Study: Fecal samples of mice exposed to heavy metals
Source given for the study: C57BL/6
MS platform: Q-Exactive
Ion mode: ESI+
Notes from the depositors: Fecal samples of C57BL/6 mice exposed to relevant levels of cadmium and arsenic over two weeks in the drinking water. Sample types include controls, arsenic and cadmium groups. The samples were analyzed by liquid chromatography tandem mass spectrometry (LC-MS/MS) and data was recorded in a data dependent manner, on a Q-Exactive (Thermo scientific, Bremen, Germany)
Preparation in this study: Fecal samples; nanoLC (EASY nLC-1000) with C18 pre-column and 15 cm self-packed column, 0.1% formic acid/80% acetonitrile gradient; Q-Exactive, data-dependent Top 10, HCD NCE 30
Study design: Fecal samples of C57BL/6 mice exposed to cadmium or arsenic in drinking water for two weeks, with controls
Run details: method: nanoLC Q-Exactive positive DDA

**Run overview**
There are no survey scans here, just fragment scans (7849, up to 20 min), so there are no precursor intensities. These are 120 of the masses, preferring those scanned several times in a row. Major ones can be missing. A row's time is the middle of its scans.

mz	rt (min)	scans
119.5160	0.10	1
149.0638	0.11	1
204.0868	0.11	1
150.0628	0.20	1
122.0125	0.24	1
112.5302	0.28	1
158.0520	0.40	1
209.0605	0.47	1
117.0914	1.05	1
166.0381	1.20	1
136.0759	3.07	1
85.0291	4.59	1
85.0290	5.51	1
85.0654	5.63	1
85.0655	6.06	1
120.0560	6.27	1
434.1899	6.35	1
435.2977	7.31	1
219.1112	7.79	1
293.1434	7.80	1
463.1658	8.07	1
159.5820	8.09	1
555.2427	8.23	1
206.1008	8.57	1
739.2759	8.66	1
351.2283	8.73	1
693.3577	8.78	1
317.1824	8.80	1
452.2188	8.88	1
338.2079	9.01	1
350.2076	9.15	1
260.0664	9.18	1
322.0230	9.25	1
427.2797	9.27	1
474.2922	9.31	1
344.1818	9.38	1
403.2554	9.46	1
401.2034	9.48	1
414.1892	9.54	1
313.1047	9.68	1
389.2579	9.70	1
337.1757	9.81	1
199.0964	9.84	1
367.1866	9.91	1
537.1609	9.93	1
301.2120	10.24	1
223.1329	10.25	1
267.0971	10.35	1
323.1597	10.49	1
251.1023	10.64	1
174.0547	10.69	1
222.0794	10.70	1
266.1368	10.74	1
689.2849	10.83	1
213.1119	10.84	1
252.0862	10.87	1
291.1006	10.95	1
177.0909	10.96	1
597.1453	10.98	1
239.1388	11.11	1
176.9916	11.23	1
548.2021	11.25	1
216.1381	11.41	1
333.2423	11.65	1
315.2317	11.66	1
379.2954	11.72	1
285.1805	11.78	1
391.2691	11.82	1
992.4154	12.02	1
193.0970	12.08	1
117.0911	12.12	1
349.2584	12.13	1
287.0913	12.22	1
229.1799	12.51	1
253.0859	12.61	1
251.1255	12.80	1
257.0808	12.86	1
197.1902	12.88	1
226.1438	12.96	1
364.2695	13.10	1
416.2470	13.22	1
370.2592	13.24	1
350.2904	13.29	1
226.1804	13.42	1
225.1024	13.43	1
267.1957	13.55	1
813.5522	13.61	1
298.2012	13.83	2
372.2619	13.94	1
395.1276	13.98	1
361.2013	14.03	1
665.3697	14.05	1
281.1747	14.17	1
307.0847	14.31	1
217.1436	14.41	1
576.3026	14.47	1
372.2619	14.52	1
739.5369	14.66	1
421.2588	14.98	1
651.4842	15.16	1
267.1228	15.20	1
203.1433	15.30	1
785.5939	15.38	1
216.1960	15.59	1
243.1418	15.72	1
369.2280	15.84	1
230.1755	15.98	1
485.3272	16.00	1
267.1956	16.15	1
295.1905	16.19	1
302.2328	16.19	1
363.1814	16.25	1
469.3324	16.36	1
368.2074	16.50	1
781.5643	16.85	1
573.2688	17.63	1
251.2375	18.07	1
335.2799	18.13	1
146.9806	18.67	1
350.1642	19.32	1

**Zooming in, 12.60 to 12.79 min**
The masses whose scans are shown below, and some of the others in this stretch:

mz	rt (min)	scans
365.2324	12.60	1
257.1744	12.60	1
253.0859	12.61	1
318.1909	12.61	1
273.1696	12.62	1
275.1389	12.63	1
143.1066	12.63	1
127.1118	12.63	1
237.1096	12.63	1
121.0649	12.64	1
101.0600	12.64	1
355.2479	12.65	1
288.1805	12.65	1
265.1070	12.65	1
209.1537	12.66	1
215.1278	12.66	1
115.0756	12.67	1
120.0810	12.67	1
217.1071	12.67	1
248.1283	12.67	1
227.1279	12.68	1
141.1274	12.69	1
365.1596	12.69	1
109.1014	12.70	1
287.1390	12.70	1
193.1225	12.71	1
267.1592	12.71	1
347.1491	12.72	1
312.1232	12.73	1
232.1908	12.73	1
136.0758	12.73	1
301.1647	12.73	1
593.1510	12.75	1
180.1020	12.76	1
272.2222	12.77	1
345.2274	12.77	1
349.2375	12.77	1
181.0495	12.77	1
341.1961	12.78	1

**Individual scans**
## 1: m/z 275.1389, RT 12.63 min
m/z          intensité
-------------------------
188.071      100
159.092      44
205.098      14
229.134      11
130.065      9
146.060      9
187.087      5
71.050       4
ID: Ion C15H19N2O3+, likely [M+H]+ of C15H18N2O3; structure open. Likely class: Carboxylic acids and derivatives.
Structure candidates for C15H18N2O3 [M+H]+, most likely first: 0.07 3-(1H-indol-3-yl)-2-(2-methylpropanamido)propanoic acid, CC(C)C(=O)NC(Cc1c[nH]c2ccccc12)C(=O)O; 0.05 C4:0 N-Acyl Tryptophan, CCCC(=O)NC(Cc1c[nH]c2ccccc12)C(=O)O (in silico); 0.88 something else
Fragment ions: 229.134 = C14H17N2O+ loss of CH2O2; 205.098 = C11H13N2O2+ loss of C4H6O; 188.071 = C11H10NO2+ loss of C4H9NO; 187.087 = C11H11N2O+ loss of C4H8O2; 159.092 = C10H11N2+ loss of C5H8O3; 146.060 = C9H8NO+ loss of C6H11NO2; 130.065 = C9H8N+ loss of C6H11NO3

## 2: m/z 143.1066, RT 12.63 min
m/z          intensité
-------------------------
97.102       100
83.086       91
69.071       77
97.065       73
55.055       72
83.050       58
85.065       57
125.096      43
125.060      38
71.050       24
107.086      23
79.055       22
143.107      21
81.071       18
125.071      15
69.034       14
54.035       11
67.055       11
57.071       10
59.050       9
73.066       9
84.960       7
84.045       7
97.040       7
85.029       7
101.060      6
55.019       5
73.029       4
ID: The ion is C8H15O2+.
Fragment ions: 143.107 = C8H15O2+ (precursor); 125.096 = C8H13O+ loss of H2O; 107.086 = C8H11+ loss of 2 H2O; 101.060 = C5H9O2+ loss of C3H6; 97.102 = C7H13+ loss of CH2O2; 97.065 = C6H9O+ loss of C2H6O; 85.065 = C5H9O+ loss of C3H6O; 85.029 = C4H5O2+ loss of C4H10; 83.086 = C6H11+ loss of C2H4O2; 83.050 = C5H7O+ loss of C3H8O; 81.071 = C6H9+ loss of C2H6O2; 79.055 = C6H7+; 73.066 = C4H9O+ loss of C4H6O; 73.029 = C3H5O2+ loss of C5H10; 71.050 = C4H7O+ loss of C4H8O; 69.071 = C5H9+ loss of C3H6O2; 69.034 = C4H5O+ loss of C4H10O; 67.055 = C5H7+ loss of C3H8O2; 59.050 = C3H7O+ loss of C5H8O; 57.071 = C4H9+ loss of C4H6O2; 55.055 = C4H7+ loss of C4H8O2; 55.019 = C3H3O+ loss of C5H12O

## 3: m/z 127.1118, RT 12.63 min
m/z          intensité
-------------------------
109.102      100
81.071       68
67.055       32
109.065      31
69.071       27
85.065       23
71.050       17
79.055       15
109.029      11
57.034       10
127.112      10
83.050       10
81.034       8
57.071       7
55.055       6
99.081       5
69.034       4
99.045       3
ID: The ion is C8H15O+.
Fragment ions: 127.112 = C8H15O+ (precursor); 109.102 = C8H13+ loss of H2O; 99.081 = C6H11O+ loss of C2H4; 85.065 = C5H9O+ loss of C3H6; 83.050 = C5H7O+ loss of C3H8; 81.071 = C6H9+ loss of C2H6O; 79.055 = C6H7+; 71.050 = C4H7O+ loss of C4H8; 69.071 = C5H9+ loss of C3H6O; 67.055 = C5H7+ loss of C3H8O; 57.071 = C4H9+ loss of C4H6O; 57.034 = C3H5O+ loss of C5H10; 55.055 = C4H7+ loss of C4H8O

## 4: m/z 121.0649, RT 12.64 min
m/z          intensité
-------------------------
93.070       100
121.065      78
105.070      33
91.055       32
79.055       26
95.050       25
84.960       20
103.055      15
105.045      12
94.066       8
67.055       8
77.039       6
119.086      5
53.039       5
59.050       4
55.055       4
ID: The ion is C8H9O+. Likely class: Benzene and substituted derivatives.
Fragment ions: 121.065 = C8H9O+ (precursor); 103.055 = C8H7+ loss of H2O; 95.050 = C6H7O+ loss of C2H2; 93.070 = C7H9+ loss of CO; 91.055 = C7H7+ loss of CH2O; 79.055 = C6H7+ loss of C2H2O; 77.039 = C6H5+ loss of C2H4O; 67.055 = C5H7+ loss of C3H2O; 53.039 = C4H5+ loss of C4H4O

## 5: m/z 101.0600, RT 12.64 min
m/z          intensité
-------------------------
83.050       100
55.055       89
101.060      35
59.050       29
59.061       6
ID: The ion is C5H9O2+. Likely class: Lactones.
Fragment ions: 101.060 = C5H9O2+ (precursor); 83.050 = C5H7O+ loss of H2O; 59.050 = C3H7O+ loss of C2H2O; 55.055 = C4H7+ loss of CH2O2

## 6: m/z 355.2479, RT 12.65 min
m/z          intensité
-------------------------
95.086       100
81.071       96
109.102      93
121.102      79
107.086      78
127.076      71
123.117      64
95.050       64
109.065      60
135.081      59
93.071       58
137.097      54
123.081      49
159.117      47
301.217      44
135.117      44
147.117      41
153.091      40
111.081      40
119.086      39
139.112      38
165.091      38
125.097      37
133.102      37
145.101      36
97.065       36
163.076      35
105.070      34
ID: Ion C20H35O5+, likely [M+H]+ of C20H34O5; structure open.
Fragment ions: 301.217 = C20H29O2+ loss of 3 H2O; 165.091 = C10H13O2+ loss of C10H22O3; 163.076 = C10H11O2+; 159.117 = C12H15+; 153.091 = C9H13O2+; 147.117 = C11H15+; 145.101 = C11H13+; 139.112 = C9H15O+; 137.097 = C9H13O+; 135.117 = C10H15+; 135.081 = C9H11O+; 133.102 = C10H13+; 127.076 = C7H11O2+; 125.097 = C8H13O+; 123.117 = C9H15+; 123.081 = C8H11O+; 121.102 = C9H13+; 119.086 = C9H11+; 111.081 = C7H11O+; 109.102 = C8H13+; 109.065 = C7H9O+; 107.086 = C8H11+; 105.070 = C8H9+; 97.065 = C6H9O+; 95.086 = C7H11+; 95.050 = C6H7O+; 93.071 = C7H9+; 81.071 = C6H9+

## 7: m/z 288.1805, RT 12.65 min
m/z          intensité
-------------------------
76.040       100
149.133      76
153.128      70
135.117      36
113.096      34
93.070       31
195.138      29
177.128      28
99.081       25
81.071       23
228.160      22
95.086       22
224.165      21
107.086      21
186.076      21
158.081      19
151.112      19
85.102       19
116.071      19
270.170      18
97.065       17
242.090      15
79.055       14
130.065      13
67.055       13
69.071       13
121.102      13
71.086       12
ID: Ion C14H26NO5+, likely [M+H]+ of C14H25NO5; structure open. Likely class: Carboxylic acids and derivatives.
Fragment ions: 270.170 = C14H24NO4+ loss of H2O; 228.160 = C12H22NO3+ loss of C2H4O2; 224.165 = C13H22NO2+ loss of CH2O2 + H2O; 195.138 = C12H19O2+ loss of C2H7NO3; 186.076 = C8H12NO4+ loss of C6H14O; 177.128 = C12H17O+; 158.081 = C7H12NO3+ loss of C7H14O2; 153.128 = C10H17O+ loss of C4H9NO4; 151.112 = C10H15O+ loss of C4H11NO4; 149.133 = C11H17+ loss of C3H9NO5; 135.117 = C10H15+ loss of C4H11NO5; 130.065 = C9H8N+; 121.102 = C9H13+ loss of C5H13NO5; 116.071 = C5H10NO2+ loss of C9H16O3; 113.096 = C7H13O+ loss of C7H13NO4; 107.086 = C8H11+ loss of C6H15NO5; 99.081 = C6H11O+ loss of C8H15NO4; 97.065 = C6H9O+ loss of C8H17NO4; 95.086 = C7H11+ loss of C7H15NO5; 93.070 = C7H9+ loss of C7H17NO5; 85.102 = C6H13+; 81.071 = C6H9+; 79.055 = C6H7+; 76.040 = C2H6NO2+; 71.086 = C5H11+; 69.071 = C5H9+; 67.055 = C5H7+

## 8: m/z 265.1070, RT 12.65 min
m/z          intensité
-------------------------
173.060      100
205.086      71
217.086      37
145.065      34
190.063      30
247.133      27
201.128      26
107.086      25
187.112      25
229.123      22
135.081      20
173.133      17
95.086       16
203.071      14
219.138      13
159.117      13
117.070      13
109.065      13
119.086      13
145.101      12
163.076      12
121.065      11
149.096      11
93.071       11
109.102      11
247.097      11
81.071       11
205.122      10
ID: The ion is C14H17O5+.
Fragment ions: 247.097 = C14H15O4+ loss of H2O; 217.086 = C13H13O3+ loss of CH4O2; 205.086 = C12H13O3+ loss of C2H4O2; 203.071 = C12H11O3+ loss of C2H6O2; 190.063 = C11H10O3+•; 187.112 = C13H15O+ loss of CH2O4; 173.060 = C11H9O2+ loss of C3H8O3; 163.076 = C10H11O2+ loss of C4H6O3; 159.117 = C12H15+ loss of C2H2O5; 149.096 = C10H13O+ loss of C4H4O4; 145.101 = C11H13+ loss of C3H4O5; 145.065 = C10H9O+ loss of C4H8O4; 135.081 = C9H11O+ loss of C5H6O4; 121.065 = C8H9O+ loss of C6H8O4; 119.086 = C9H11+ loss of C5H6O5; 117.070 = C9H9+ loss of C5H8O5; 109.102 = C8H13+ loss of C6H4O5; 109.065 = C7H9O+ loss of C7H8O4; 107.086 = C8H11+ loss of C6H6O5; 95.086 = C7H11+ loss of C7H6O5; 93.071 = C7H9+ loss of C7H8O5; 81.071 = C6H9+ loss of C8H8O5

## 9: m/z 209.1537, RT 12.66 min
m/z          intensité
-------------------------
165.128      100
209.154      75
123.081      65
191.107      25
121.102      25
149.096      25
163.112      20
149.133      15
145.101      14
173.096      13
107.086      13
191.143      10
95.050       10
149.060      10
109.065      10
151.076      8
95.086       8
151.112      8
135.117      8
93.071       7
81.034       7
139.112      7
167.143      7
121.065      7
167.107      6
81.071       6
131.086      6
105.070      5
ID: The ion is C13H21O2+.
Fragment ions: 209.154 = C13H21O2+ (precursor); 191.143 = C13H19O+ loss of H2O; 167.143 = C11H19O+ loss of C2H2O; 167.107 = C10H15O2+ loss of C3H6; 165.128 = C11H17O+ loss of C2H4O; 163.112 = C11H15O+ loss of C2H6O; 151.112 = C10H15O+ loss of C3H6O; 151.076 = C9H11O2+ loss of C4H10; 149.133 = C11H17+ loss of C2H4O2; 149.096 = C10H13O+ loss of C3H8O; 145.101 = C11H13+; 139.112 = C9H15O+ loss of C4H6O; 135.117 = C10H15+ loss of C3H6O2; 131.086 = C10H11+; 123.081 = C8H11O+ loss of C5H10O; 121.102 = C9H13+ loss of C4H8O2; 121.065 = C8H9O+ loss of C5H12O; 109.065 = C7H9O+ loss of C6H12O; 107.086 = C8H11+ loss of C5H10O2; 105.070 = C8H9+ loss of C5H12O2; 95.086 = C7H11+ loss of C6H10O2; 95.050 = C6H7O+ loss of C7H14O; 93.071 = C7H9+ loss of C6H12O2; 81.071 = C6H9+ loss of C7H12O2; 81.034 = C5H5O+ loss of C8H16O

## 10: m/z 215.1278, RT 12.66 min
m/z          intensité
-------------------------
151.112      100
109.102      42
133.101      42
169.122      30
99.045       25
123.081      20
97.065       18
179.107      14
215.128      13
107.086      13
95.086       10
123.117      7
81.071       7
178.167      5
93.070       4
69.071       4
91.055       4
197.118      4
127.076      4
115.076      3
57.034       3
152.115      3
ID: Ion C11H19O4+, likely [M+H]+ of C11H18O4; structure open.
Fragment ions: 215.128 = C11H19O4+ (precursor); 197.118 = C11H17O3+ loss of H2O; 179.107 = C11H15O2+ loss of 2 H2O; 169.122 = C10H17O2+ loss of CH2O2; 151.112 = C10H15O+ loss of CH2O2 + H2O; 133.101 = C10H13+; 123.117 = C9H15+ loss of C2H4O4; 123.081 = C8H11O+ loss of C3H8O3; 109.102 = C8H13+ loss of C3H6O4; 107.086 = C8H11+ loss of C3H8O4; 99.045 = C5H7O2+ loss of C6H12O2; 97.065 = C6H9O+ loss of C5H10O3; 95.086 = C7H11+ loss of C4H8O4; 93.070 = C7H9+ loss of C4H10O4; 91.055 = C7H7+; 81.071 = C6H9+ loss of C5H10O4; 69.071 = C5H9+ loss of C6H10O4

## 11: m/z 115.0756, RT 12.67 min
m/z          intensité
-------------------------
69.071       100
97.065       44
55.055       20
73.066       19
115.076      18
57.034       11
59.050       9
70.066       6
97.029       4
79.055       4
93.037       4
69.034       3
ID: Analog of Mevalolactone (CC1(O)CCOC(=O)C1); mass difference -15.9949, -O. Ion C6H11O2+, neutral C6H10O2. Likely change: one oxygen fewer (a deoxy form). The formula is firmer than the structure.
Fragment ions: 115.076 = C6H11O2+ (precursor); 97.065 = C6H9O+ loss of H2O; 79.055 = C6H7+ loss of 2 H2O; 73.066 = C4H9O+ loss of C2H2O; 69.071 = C5H9+ loss of CH2O2; 69.034 = C4H5O+ loss of C2H6O; 59.050 = C3H7O+ loss of C3H4O; 55.055 = C4H7+ loss of C2H4O2

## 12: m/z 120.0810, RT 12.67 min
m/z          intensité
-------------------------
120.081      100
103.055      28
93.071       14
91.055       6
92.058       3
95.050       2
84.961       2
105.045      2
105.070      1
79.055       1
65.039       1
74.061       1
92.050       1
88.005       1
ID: The ion is C8H10N+.
Fragment ions: 120.081 = C8H10N+ (precursor); 103.055 = C8H7+ loss of NH3; 93.071 = C7H9+ loss of HCN; 91.055 = C7H7+ loss of CH3N; 79.055 = C6H7+ loss of C2H3N; 65.039 = C5H5+ loss of C3H5N

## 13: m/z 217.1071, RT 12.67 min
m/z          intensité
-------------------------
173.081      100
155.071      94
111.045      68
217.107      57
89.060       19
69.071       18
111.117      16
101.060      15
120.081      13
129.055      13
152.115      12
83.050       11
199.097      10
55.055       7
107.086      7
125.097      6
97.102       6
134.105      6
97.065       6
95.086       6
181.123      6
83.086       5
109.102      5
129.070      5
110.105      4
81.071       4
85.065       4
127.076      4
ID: The ion is best explained as C10H17O5+.
Fragment ions: 217.107 = C10H17O5+ (precursor); 199.097 = C10H15O4+ loss of H2O; 173.081 = C8H13O4+ loss of C2H4O; 155.071 = C8H11O3+ loss of C2H6O2; 129.055 = C6H9O3+ loss of C4H8O2; 127.076 = C7H11O2+ loss of C3H6O3; 125.097 = C8H13O+ loss of C2H4O4; 111.117 = C8H15+ loss of C2H2O5; 111.045 = C6H7O2+ loss of C4H10O3; 109.102 = C8H13+ loss of C2H4O5; 107.086 = C8H11+ loss of C2H6O5; 101.060 = C5H9O2+ loss of C5H8O3; 97.102 = C7H13+ loss of C3H4O5; 97.065 = C6H9O+ loss of C4H8O4; 95.086 = C7H11+ loss of C3H6O5; 89.060 = C4H9O2+ loss of C6H8O3; 85.065 = C5H9O+ loss of C5H8O4; 83.086 = C6H11+ loss of C4H6O5; 83.050 = C5H7O+ loss of C5H10O4; 81.071 = C6H9+ loss of C4H8O5; 69.071 = C5H9+ loss of C5H8O5; 55.055 = C4H7+ loss of C6H10O5

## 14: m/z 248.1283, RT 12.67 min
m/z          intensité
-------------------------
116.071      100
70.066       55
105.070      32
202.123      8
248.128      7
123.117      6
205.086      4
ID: Level 2: C14H17NO3 | [M+H]+ | O=C(O)C1CCCN1C(=O)CCc1ccccc1.
Fragment ions: 248.128 = C14H18NO3+ (precursor); 202.123 = C13H16NO+ loss of CH2O2; 116.071 = C5H10NO2+ from *N1CCCC1C(=O)O; 105.070 = C8H9+ from *CCc1ccccc1; 70.066 = C4H8N+ pyrrolinium (proline/pyrrolidine immonium)

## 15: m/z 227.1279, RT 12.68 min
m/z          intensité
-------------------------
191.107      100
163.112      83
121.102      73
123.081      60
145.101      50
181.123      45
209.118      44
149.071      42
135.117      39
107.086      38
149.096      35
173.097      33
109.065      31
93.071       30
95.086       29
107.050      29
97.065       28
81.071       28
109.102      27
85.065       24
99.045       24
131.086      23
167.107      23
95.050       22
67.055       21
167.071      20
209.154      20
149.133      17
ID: Ion C12H19O4+, likely [M+H]+ of C12H18O4; structure open.
Fragment ions: 209.118 = C12H17O3+ loss of H2O; 191.107 = C12H15O2+ loss of 2 H2O; 181.123 = C11H17O2+ loss of CH2O2; 173.097 = C12H13O+ loss of 3 H2O; 167.107 = C10H15O2+ loss of C2H4O2; 167.071 = C9H11O3+ loss of C3H8O; 163.112 = C11H15O+ loss of CH2O2 + H2O; 149.133 = C11H17+ loss of CH2O4; 149.096 = C10H13O+ loss of C2H6O3; 145.101 = C11H13+; 135.117 = C10H15+ loss of C2H4O4; 131.086 = C10H11+; 123.081 = C8H11O+ loss of C4H8O3; 121.102 = C9H13+ loss of C3H6O4; 109.102 = C8H13+ loss of C4H6O4; 109.065 = C7H9O+ loss of C5H10O3; 107.086 = C8H11+ loss of C4H8O4; 107.050 = C7H7O+ loss of C5H12O3; 99.045 = C5H7O2+ loss of C7H12O2; 97.065 = C6H9O+ loss of C6H10O3; 95.086 = C7H11+ loss of C5H8O4; 95.050 = C6H7O+ loss of C6H12O3; 93.071 = C7H9+ loss of C5H10O4; 85.065 = C5H9O+ loss of C7H10O3; 81.071 = C6H9+ loss of C6H10O4; 67.055 = C5H7+ loss of C7H12O4

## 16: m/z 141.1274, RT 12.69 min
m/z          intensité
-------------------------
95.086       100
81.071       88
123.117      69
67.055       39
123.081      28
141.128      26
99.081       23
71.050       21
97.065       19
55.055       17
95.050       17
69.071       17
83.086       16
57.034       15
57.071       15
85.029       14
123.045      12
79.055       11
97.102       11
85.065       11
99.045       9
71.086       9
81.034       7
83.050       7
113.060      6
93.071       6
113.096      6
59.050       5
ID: The ion is C9H17O+.
Fragment ions: 141.128 = C9H17O+ (precursor); 123.117 = C9H15+ loss of H2O; 113.096 = C7H13O+ loss of C2H4; 99.081 = C6H11O+ loss of C3H6; 97.102 = C7H13+ loss of C2H4O; 97.065 = C6H9O+ loss of C3H8; 95.086 = C7H11+ loss of C2H6O; 93.071 = C7H9+; 85.065 = C5H9O+ loss of C4H8; 83.086 = C6H11+ loss of C3H6O; 83.050 = C5H7O+ loss of C4H10; 81.071 = C6H9+ loss of C3H8O; 79.055 = C6H7+; 71.086 = C5H11+ loss of C4H6O; 71.050 = C4H7O+ loss of C5H10; 69.071 = C5H9+ loss of C4H8O; 67.055 = C5H7+ loss of C4H10O; 59.050 = C3H7O+ loss of C6H10; 57.071 = C4H9+ loss of C5H8O; 57.034 = C3H5O+ loss of C6H12; 55.055 = C4H7+ loss of C5H10O

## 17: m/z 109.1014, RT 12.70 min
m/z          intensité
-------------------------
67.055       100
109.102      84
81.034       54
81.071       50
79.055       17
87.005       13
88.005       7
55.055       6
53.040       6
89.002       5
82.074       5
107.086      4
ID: The ion is C8H13+.
Fragment ions: 109.102 = C8H13+ (precursor); 81.071 = C6H9+ loss of C2H4; 79.055 = C6H7+ loss of C2H6; 67.055 = C5H7+ loss of C3H6; 55.055 = C4H7+ loss of C4H6; 53.040 = C4H5+ loss of C4H8

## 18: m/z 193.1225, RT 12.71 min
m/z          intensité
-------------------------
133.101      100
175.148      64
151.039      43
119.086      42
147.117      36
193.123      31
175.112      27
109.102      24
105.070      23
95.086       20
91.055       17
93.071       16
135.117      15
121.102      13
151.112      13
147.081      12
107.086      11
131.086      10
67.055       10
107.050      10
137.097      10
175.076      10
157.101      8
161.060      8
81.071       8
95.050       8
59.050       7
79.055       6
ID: The ion is C12H17O2+.
Fragment ions: 193.123 = C12H17O2+ (precursor); 175.112 = C12H15O+ loss of H2O; 157.101 = C12H13+ loss of 2 H2O; 151.112 = C10H15O+ loss of C2H2O; 147.117 = C11H15+ loss of CH2O2; 147.081 = C10H11O+ loss of C2H6O; 137.097 = C9H13O+ loss of C3H4O; 135.117 = C10H15+ loss of C2H2O2; 133.101 = C10H13+ loss of C2H4O2; 131.086 = C10H11+ loss of C2H6O2; 121.102 = C9H13+ loss of C3H4O2; 119.086 = C9H11+ loss of C3H6O2; 109.102 = C8H13+ loss of C4H4O2; 107.086 = C8H11+ loss of C4H6O2; 107.050 = C7H7O+ loss of C5H10O; 105.070 = C8H9+ loss of C4H8O2; 95.086 = C7H11+ loss of C5H6O2; 95.050 = C6H7O+ loss of C6H10O; 93.071 = C7H9+ loss of C5H8O2; 91.055 = C7H7+ loss of C5H10O2; 81.071 = C6H9+ loss of C6H8O2; 79.055 = C6H7+ loss of C6H10O2; 67.055 = C5H7+ loss of C7H10O2; 59.050 = C3H7O+ loss of C9H10O

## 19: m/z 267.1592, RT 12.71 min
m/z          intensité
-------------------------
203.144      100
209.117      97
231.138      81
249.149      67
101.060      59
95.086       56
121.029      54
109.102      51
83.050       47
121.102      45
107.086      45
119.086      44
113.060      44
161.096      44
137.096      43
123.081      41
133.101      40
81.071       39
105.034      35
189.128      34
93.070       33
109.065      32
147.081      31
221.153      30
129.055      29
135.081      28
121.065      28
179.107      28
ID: The ion is C15H23O4+.
Fragment ions: 249.149 = C15H21O3+ loss of H2O; 231.138 = C15H19O2+ loss of 2 H2O; 209.117 = C12H17O3+ loss of C3H6O; 203.144 = C14H19O+ loss of CH2O2 + H2O; 189.128 = C13H17O+ loss of C2H6O3; 179.107 = C11H15O2+ loss of C4H8O2; 161.096 = C11H13O+ loss of C4H10O3; 147.081 = C10H11O+ loss of C5H12O3; 137.096 = C9H13O+ loss of C6H10O3; 135.081 = C9H11O+ loss of C6H12O3; 133.101 = C10H13+ loss of C5H10O4; 129.055 = C6H9O3+ loss of C9H14O; 123.081 = C8H11O+ loss of C7H12O3; 121.102 = C9H13+ loss of C6H10O4; 121.065 = C8H9O+ loss of C7H14O3; 121.029 = C7H5O2+ loss of C8H18O2; 119.086 = C9H11+ loss of C6H12O4; 113.060 = C6H9O2+ loss of C9H14O2; 109.102 = C8H13+ loss of C7H10O4; 109.065 = C7H9O+ loss of C8H14O3; 107.086 = C8H11+ loss of C7H12O4; 105.034 = C7H5O+ loss of C8H18O3; 101.060 = C5H9O2+ loss of C10H14O2; 95.086 = C7H11+ loss of C8H12O4; 93.070 = C7H9+ loss of C8H14O4; 83.050 = C5H7O+ loss of C10H16O3; 81.071 = C6H9+ loss of C9H14O4

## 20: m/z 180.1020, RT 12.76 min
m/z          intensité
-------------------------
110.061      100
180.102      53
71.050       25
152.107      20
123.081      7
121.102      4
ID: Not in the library, but it fragments like Acetaminophen (CC(=O)Nc1ccc(O)cc1) offset by +28.0313 = +C2H4. Ion C10H14NO2+, neutral C10H13NO2. The scaffold is a hypothesis.
Fragment ions: 180.102 = C10H14NO2+ (precursor); 110.061 = C6H8NO+ loss of C4H6O; 71.050 = C4H7O+ loss of C6H7NO

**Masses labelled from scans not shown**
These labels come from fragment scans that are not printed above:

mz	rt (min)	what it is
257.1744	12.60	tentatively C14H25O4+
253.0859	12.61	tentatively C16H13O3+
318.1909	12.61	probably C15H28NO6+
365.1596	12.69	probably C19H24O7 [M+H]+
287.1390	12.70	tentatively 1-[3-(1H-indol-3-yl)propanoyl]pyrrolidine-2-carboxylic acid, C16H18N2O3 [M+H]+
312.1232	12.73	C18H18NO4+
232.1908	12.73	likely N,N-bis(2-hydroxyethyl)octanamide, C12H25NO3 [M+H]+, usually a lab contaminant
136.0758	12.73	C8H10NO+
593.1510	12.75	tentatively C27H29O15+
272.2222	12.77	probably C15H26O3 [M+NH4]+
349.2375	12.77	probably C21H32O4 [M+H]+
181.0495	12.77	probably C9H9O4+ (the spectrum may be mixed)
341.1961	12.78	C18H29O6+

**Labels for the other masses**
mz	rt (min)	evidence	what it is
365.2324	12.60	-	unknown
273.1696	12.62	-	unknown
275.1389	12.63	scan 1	probably C15H18N2O3 [M+H]+
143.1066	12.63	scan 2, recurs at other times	C8H15O2+ (perhaps background, or a peak's tail)
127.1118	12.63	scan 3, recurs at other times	C8H15O+ (perhaps background, or a peak's tail)
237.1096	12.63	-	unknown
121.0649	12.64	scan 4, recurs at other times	C8H9O+ (perhaps background, or a peak's tail)
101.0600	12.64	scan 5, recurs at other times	C5H9O2+ (perhaps background, or a peak's tail)
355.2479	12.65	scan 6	probably C20H34O5 [M+H]+
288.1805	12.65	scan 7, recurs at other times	probably C14H25NO5 [M+H]+ (perhaps background, or a peak's tail)
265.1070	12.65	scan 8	C14H17O5+
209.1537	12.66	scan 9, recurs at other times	C13H21O2+ (perhaps background, or a peak's tail)
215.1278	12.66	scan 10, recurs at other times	probably C11H18O4 [M+H]+ (perhaps background, or a peak's tail)
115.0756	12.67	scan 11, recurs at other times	C6H11O2+ (perhaps background, or a peak's tail)
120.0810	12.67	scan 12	C8H10N+
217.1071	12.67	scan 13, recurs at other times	C10H17O5+ (perhaps background, or a peak's tail)
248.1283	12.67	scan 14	putatively O=C(O)C1CCCN1C(=O)CCc1ccccc1, C14H17NO3 [M+H]+
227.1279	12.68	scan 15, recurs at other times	probably C12H18O4 [M+H]+ (perhaps background, or a peak's tail)
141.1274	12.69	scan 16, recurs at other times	C9H17O+ (perhaps background, or a peak's tail)
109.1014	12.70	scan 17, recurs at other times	C8H13+ (perhaps background, or a peak's tail)
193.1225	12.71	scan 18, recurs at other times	C12H17O2+ (perhaps background, or a peak's tail)
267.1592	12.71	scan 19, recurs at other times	C15H23O4+ (perhaps background, or a peak's tail)
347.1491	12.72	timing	probably [M+H-H2O]+ of the molecule that gives 365.1596 (C19H24O7)
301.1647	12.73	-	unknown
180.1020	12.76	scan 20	C10H14NO2+
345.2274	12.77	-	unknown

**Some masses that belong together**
- At 12.69 min, 2 masses probably come from one molecule, C19H24O7: 365.1596 [M+H]+ and 347.1491 [M+H-H2O]+.